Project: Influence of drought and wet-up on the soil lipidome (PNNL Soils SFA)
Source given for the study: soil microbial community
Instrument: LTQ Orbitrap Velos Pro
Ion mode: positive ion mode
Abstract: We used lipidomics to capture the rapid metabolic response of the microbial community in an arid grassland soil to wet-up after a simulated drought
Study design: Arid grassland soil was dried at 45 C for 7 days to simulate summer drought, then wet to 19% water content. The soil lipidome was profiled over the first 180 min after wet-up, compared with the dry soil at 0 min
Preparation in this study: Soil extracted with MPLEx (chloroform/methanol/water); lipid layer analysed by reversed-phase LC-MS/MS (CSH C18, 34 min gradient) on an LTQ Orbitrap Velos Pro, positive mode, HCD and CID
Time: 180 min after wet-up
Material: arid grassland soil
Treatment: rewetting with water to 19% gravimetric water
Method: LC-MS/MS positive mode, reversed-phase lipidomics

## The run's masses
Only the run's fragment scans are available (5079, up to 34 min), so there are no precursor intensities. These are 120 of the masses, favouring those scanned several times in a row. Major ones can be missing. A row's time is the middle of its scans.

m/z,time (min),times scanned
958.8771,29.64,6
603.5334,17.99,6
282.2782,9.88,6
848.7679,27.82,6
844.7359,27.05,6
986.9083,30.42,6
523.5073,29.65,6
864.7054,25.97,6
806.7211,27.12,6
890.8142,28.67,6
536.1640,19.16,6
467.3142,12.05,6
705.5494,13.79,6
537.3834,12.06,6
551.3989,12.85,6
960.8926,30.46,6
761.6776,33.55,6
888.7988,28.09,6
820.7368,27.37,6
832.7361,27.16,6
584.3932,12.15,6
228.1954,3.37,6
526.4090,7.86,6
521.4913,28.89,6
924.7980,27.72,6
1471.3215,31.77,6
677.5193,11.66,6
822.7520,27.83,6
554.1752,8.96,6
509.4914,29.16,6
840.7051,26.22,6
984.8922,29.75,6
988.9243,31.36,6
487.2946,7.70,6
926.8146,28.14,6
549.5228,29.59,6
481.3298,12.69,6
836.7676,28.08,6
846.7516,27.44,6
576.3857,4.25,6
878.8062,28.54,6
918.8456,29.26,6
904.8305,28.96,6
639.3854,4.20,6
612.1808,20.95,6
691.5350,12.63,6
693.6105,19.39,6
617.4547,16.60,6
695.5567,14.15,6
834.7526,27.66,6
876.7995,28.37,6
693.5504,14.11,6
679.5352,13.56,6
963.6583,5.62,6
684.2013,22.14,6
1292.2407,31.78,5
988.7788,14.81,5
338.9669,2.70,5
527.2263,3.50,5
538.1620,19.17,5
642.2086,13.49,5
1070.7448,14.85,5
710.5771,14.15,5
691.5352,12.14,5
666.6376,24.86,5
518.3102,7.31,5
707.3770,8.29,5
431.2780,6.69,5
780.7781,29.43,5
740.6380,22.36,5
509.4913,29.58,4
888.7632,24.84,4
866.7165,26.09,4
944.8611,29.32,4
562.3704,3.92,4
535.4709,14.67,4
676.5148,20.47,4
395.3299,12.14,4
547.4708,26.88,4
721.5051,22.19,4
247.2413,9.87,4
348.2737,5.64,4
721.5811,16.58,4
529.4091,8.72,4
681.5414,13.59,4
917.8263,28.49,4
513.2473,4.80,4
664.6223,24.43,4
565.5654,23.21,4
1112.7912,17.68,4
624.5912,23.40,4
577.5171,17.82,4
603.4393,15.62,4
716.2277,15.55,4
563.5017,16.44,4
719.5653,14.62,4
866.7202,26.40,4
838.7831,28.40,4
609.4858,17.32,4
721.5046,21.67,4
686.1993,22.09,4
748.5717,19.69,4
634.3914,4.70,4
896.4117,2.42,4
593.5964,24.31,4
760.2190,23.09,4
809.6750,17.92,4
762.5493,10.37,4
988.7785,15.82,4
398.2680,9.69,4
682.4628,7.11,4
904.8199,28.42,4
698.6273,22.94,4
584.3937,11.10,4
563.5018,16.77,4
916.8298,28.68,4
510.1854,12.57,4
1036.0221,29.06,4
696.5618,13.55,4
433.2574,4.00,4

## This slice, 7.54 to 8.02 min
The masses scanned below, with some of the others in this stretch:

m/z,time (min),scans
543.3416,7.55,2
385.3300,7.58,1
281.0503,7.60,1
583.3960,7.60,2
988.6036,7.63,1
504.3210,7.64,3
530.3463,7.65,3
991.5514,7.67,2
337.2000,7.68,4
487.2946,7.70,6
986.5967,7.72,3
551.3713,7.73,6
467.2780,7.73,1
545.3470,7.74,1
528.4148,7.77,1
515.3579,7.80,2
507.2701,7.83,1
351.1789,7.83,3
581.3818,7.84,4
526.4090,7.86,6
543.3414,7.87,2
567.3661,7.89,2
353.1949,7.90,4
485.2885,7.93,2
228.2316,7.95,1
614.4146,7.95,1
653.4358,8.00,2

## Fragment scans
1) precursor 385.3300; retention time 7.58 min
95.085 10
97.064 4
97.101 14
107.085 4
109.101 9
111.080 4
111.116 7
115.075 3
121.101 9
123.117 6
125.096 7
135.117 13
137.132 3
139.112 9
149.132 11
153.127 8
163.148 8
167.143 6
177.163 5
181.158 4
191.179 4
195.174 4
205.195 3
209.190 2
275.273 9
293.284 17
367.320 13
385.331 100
Tentatively the lipid MG 20:1 (C23H44O4, [M+H]+). (p = 0.59).
Peak assignments:
m/z 95.085 C7H11+
m/z 97.064 C6H9O+
m/z 97.101 C7H13+
m/z 107.085 C8H11+
m/z 109.101 C8H13+
m/z 111.080 C7H11O+
m/z 111.116 C8H15+
m/z 115.075 C6H11O2+
m/z 121.101 C9H13+
m/z 123.117 C9H15+
m/z 125.096 C8H13O+
m/z 135.117 C10H15+
m/z 137.132 C10H17+
m/z 139.112 C9H15O+
m/z 149.132 C11H17+
m/z 153.127 C10H17O+
m/z 163.148 C12H19+
m/z 167.143 C11H19O+
m/z 177.163 C13H21+
m/z 181.158 C12H21O+
m/z 191.179 C14H23+
m/z 195.174 C13H23O+ loss of C10H22O3
m/z 205.195 C15H25+
m/z 209.190 C14H25O+ loss of C9H20O3
m/z 275.273 C20H35+
m/z 293.284 C20H37O+ loss of C3H8O3
m/z 367.320 C23H43O3+ loss of H2O
m/z 385.331 C23H45O4+ (precursor)

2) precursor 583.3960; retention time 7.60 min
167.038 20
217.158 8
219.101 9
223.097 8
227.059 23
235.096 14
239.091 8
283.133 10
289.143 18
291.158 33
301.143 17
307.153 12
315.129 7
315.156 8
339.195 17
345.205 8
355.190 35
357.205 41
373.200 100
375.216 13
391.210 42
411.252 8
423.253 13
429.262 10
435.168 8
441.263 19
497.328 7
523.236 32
Tentative formulas, best first: C36H55O6+, score 0.14.

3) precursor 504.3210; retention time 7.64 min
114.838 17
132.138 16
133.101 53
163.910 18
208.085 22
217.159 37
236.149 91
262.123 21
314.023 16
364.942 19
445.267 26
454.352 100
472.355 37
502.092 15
By mass alone: 133.101 C10H13+, 132.138 C7H18NO+.

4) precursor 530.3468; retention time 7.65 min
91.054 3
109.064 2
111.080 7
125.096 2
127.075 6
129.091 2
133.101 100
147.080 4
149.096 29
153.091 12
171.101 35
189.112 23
Likely formula C31H44O6 ([M+NH4]+, ion C31H48NO6+). (p = 0.86).
Peak assignments:
m/z 111.080 C7H11O+
m/z 127.075 C7H11O2+
m/z 133.101 C10H13+
m/z 149.096 C10H13O+
m/z 153.091 C9H13O2+
m/z 171.101 C9H15O3+
m/z 189.112 C9H17O4+

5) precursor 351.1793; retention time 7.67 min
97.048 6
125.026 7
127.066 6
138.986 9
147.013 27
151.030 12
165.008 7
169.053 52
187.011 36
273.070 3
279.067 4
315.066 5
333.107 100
Ion formula C19H27O6+; adduct and structure open. A better scan would help confirm this. Some main peaks are unassigned, so the spectrum may be mixed.

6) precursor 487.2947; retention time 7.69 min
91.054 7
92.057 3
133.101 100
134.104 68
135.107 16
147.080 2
By mass alone: 133.101 C10H13+, 91.054 C7H7+. Tentative formulas, best first: C31H39N2O3+, score 0.22.

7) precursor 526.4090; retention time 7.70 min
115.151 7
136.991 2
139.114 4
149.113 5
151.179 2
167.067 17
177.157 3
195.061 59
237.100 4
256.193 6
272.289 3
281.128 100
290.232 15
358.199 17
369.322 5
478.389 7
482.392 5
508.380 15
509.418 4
Ion formula C30H56NO6+; adduct and structure open. A better scan would help confirm this.

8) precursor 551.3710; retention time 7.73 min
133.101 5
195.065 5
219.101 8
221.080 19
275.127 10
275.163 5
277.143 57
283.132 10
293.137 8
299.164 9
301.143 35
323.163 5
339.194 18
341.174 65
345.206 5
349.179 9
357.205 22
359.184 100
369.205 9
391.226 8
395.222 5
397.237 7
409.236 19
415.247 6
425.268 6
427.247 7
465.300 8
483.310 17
Likely formula C35H50O5 ([M+H]+, ion C35H51O5+). (p = 0.73).
Peak assignments:
m/z 133.101 C10H13+
m/z 195.065 C10H11O4+
m/z 219.101 C13H15O3+
m/z 221.080 C12H13O4+
m/z 275.127 C16H19O4+
m/z 275.163 C17H23O3+
m/z 277.143 C16H21O4+
m/z 283.132 C18H19O3+
m/z 293.137 C16H21O5+
m/z 299.164 C19H23O3+
m/z 301.143 C18H21O4+
m/z 323.163 C21H23O3+
m/z 339.194 C22H27O3+
m/z 341.174 C21H25O4+
m/z 345.206 C21H29O4+
m/z 349.179 C23H25O3+
m/z 357.205 C22H29O4+ loss of C13H22O
m/z 359.184 C21H27O5+ loss of C14H24
m/z 369.205 C23H29O4+ loss of C12H22O
m/z 391.226 C26H31O3+ loss of C9H20O2
m/z 395.222 C25H31O4+ loss of C10H20O
m/z 397.237 C25H33O4+ loss of C10H18O
m/z 409.236 C26H33O4+ loss of C9H18O
m/z 415.247 C25H35O5+ loss of C10H16
m/z 425.268 C27H37O4+ loss of C8H14O
m/z 427.247 C26H35O5+ loss of C9H16
m/z 465.300 C30H41O4+ loss of C5H10O
m/z 483.310 C30H43O5+ loss of C5H8

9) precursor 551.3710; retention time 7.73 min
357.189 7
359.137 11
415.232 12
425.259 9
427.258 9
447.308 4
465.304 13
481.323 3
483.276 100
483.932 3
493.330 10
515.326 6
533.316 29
Ion formula probably C35H51O5+. A better scan would help confirm this. Some main peaks are unassigned, so the spectrum may be mixed.

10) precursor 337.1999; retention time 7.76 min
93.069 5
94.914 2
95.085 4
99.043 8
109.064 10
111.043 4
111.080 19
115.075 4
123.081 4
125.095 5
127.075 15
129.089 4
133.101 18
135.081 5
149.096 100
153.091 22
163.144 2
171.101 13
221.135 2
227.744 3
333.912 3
Ion formula probably C19H29O5+. The call may need more than this one scan. (p = 0.55).
Peak assignments:
m/z 93.069 C7H9+
m/z 95.085 C7H11+
m/z 99.043 C5H7O2+
m/z 109.064 C7H9O+
m/z 111.043 C6H7O2+
m/z 111.080 C7H11O+
m/z 125.095 C8H13O+
m/z 127.075 C7H11O2+
m/z 133.101 C10H13+
m/z 135.081 C9H11O+
m/z 149.096 C10H13O+ loss of C9H16O4
m/z 153.091 C9H13O2+ loss of C10H16O3
m/z 171.101 C9H15O3+ loss of C10H14O2

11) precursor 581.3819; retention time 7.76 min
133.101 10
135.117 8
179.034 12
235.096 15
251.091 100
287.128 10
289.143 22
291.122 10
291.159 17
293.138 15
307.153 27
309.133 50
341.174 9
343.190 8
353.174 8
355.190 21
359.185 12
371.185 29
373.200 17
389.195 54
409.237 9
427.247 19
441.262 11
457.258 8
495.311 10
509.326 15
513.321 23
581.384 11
Ion formula probably C36H53O6+. (p = 0.58).
Peak assignments:
m/z 133.101 C10H13+
m/z 135.117 C10H15+
m/z 179.034 C9H7O4+
m/z 235.096 C13H15O4+
m/z 251.091 C13H15O5+
m/z 287.128 C17H19O4+
m/z 289.143 C17H21O4+
m/z 291.122 C16H19O5+
m/z 291.159 C17H23O4+
m/z 293.138 C16H21O5+
m/z 307.153 C17H23O5+
m/z 309.133 C16H21O6+
m/z 341.174 C21H25O4+
m/z 343.190 C21H27O4+
m/z 353.174 C22H25O4+
m/z 355.190 C22H27O4+
m/z 359.185 C21H27O5+
m/z 371.185 C22H27O5+
m/z 373.200 C22H29O5+
m/z 389.195 C22H29O6+ loss of C14H24
m/z 409.237 C26H33O4+ loss of C10H20O2
m/z 427.247 C26H35O5+ loss of C10H18O
m/z 441.262 C27H37O5+ loss of C9H16O
m/z 457.258 C27H37O6+ loss of C9H16
m/z 495.311 C31H43O5+ loss of C5H10O
m/z 509.326 C32H45O5+ loss of C4H8O
m/z 513.321 C31H45O6+ loss of C5H8
m/z 581.384 C36H53O6+ (precursor)

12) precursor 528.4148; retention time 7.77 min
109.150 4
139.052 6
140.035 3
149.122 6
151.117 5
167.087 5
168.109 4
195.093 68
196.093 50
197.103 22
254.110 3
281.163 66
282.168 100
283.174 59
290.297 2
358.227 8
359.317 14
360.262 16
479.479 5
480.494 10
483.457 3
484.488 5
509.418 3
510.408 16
Ion formula probably C30H56NO6+. The selected precursor is its M+2 isotope peak.

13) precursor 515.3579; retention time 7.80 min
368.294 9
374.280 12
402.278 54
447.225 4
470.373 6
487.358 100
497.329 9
Ion formula C29H47N4O4+; adduct and structure open. A better scan would help confirm this.

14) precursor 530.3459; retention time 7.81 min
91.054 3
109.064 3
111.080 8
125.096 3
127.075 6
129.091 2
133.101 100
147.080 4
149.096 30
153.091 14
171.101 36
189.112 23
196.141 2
Likely formula C31H44O6 ([M+NH4]+, ion C31H48NO6+). (p = 0.87).
Peak assignments:
m/z 111.080 C7H11O+
m/z 127.075 C7H11O2+
m/z 133.101 C10H13+
m/z 149.096 C10H13O+
m/z 153.091 C9H13O2+
m/z 171.101 C9H15O3+
m/z 189.112 C9H17O4+

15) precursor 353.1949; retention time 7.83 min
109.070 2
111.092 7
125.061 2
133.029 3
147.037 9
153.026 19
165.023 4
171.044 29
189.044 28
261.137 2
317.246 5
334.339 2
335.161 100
Ion formula C19H29O6+; adduct and structure open. A better scan would help confirm this. Some main peaks are unassigned, so the spectrum may be mixed.

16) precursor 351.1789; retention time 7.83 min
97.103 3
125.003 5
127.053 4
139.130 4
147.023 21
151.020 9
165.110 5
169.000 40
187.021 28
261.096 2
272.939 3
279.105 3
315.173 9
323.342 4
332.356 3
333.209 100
Ion formula C19H27O6+; adduct and structure open. A better scan would help confirm this. Some main peaks are unassigned, so the spectrum may be mixed.

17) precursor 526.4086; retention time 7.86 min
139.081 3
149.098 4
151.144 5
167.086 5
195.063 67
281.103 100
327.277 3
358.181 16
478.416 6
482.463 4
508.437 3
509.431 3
Ion formula C30H56NO6+; adduct and structure open. A better scan would help confirm this.

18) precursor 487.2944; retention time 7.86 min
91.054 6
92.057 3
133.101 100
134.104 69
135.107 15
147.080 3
Tentative formulas, best first: C31H39N2O3+, score 0.62. If right, neutral C31H38N2O3, [M+H]+. Under C31H39N2O3+: assigned product ions: 133.101 C10H13+, 91.054 C7H7+.

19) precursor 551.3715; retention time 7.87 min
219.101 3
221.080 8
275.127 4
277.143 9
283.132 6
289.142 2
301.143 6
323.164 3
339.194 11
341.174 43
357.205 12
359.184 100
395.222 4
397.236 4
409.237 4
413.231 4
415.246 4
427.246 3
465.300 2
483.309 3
Likely formula C35H50O5 ([M+H]+, ion C35H51O5+). (p = 0.75). Likely class: Prenol lipids.
Peak assignments:
m/z 221.080 C12H13O4+
m/z 277.143 C16H21O4+
m/z 283.132 C18H19O3+
m/z 301.143 C18H21O4+
m/z 339.194 C22H27O3+
m/z 341.174 C21H25O4+
m/z 357.205 C22H29O4+ loss of C13H22O
m/z 359.184 C21H27O5+ loss of C14H24
m/z 397.236 C25H33O4+ loss of C10H18O
m/z 409.237 C26H33O4+ loss of C9H18O

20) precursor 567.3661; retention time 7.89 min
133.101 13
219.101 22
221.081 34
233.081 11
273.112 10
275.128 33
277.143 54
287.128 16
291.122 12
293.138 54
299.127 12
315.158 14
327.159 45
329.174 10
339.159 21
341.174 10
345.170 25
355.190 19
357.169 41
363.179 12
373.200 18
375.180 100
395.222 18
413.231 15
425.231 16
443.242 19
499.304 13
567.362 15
Likely formula C35H50O6 ([M+H]+, ion C35H51O6+). (p = 0.87).
Peak assignments:
m/z 133.101 C10H13+
m/z 219.101 C13H15O3+
m/z 221.081 C12H13O4+
m/z 233.081 C13H13O4+
m/z 273.112 C16H17O4+
m/z 275.128 C16H19O4+
m/z 277.143 C16H21O4+
m/z 287.128 C17H19O4+
m/z 291.122 C16H19O5+
m/z 293.138 C16H21O5+
m/z 299.127 C18H19O4+
m/z 315.158 C19H23O4+
m/z 327.159 C20H23O4+
m/z 329.174 C20H25O4+
m/z 339.159 C21H23O4+
m/z 341.174 C21H25O4+
m/z 345.170 C20H25O5+
m/z 355.190 C22H27O4+
m/z 357.169 C21H25O5+
m/z 363.179 C20H27O6+
m/z 373.200 C22H29O5+ loss of C13H22O
m/z 375.180 C21H27O6+ loss of C14H24
m/z 395.222 C25H31O4+ loss of C10H20O2
m/z 413.231 C25H33O5+ loss of C10H18O
m/z 425.231 C26H33O5+ loss of C9H18O
m/z 443.242 C26H35O6+ loss of C9H16
m/z 499.304 C30H43O6+ loss of C5H8
m/z 567.362 C35H51O6+ (precursor)

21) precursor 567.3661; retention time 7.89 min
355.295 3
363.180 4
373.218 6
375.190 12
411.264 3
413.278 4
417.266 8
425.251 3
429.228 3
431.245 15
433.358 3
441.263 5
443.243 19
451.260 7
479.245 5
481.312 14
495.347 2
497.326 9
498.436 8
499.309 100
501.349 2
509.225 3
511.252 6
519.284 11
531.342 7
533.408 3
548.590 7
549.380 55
Ion formula C35H51O6+; adduct and structure open. A better scan would help confirm this.

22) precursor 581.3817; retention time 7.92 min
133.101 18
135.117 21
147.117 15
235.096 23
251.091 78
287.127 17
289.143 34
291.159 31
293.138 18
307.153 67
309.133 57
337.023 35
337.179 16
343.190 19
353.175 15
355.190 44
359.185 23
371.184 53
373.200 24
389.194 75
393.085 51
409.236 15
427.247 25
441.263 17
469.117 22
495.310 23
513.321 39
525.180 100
Ion formula probably C36H53O6+. (p = 0.70).
Peak assignments:
m/z 133.101 C10H13+
m/z 135.117 C10H15+
m/z 147.117 C11H15+
m/z 235.096 C13H15O4+
m/z 251.091 C13H15O5+
m/z 287.127 C17H19O4+
m/z 289.143 C17H21O4+
m/z 291.159 C17H23O4+
m/z 293.138 C16H21O5+
m/z 307.153 C17H23O5+
m/z 309.133 C16H21O6+
m/z 337.179 C22H25O3+
m/z 343.190 C21H27O4+
m/z 353.175 C22H25O4+
m/z 355.190 C22H27O4+
m/z 359.185 C21H27O5+
m/z 371.184 C22H27O5+
m/z 373.200 C22H29O5+
m/z 389.194 C22H29O6+ loss of C14H24
m/z 409.236 C26H33O4+ loss of C10H20O2
m/z 427.247 C26H35O5+ loss of C10H18O
m/z 441.263 C27H37O5+ loss of C9H16O
m/z 495.310 C31H43O5+ loss of C5H10O
m/z 513.321 C31H45O6+ loss of C5H8

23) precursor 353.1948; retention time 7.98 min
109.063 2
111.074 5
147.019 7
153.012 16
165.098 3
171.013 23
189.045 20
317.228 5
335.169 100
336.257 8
Ion formula C19H29O6+; adduct and structure open. A better scan would help confirm this. Some main peaks are unassigned, so the spectrum may be mixed.

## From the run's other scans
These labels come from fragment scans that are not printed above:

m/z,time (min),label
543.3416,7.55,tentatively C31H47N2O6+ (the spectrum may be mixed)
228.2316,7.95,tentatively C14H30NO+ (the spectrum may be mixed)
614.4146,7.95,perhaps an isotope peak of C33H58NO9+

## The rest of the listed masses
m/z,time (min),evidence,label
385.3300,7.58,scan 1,"tentatively MG 20:1, C23H44O4 [M+H]+"
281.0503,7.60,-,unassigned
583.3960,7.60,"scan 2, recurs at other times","unassigned (perhaps background, or a peak's tail)"
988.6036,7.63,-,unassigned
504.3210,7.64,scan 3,unassigned
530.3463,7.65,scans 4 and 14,probably C31H44O6 [M+NH4]+
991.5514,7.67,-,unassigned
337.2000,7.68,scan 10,tentatively C19H29O5+
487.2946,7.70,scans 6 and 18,unassigned
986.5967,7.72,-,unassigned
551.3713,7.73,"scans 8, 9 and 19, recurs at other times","probably C35H50O5 [M+H]+ (perhaps background, or a peak's tail)"
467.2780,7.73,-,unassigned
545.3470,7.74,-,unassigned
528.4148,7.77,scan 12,perhaps an isotope peak of C30H56NO6+
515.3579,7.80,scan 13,probably C29H47N4O4+
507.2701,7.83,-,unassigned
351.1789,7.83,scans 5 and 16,probably C19H27O6+ (the spectrum may be mixed)
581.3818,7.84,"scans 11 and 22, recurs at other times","tentatively C36H53O6+ (perhaps background, or a peak's tail)"
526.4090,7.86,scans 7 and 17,probably C30H56NO6+
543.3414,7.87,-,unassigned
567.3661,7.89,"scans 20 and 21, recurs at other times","probably C35H50O6 [M+H]+ (perhaps background, or a peak's tail)"
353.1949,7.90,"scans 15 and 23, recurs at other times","probably C19H29O6+ (the spectrum may be mixed) (perhaps background, or a peak's tail)"
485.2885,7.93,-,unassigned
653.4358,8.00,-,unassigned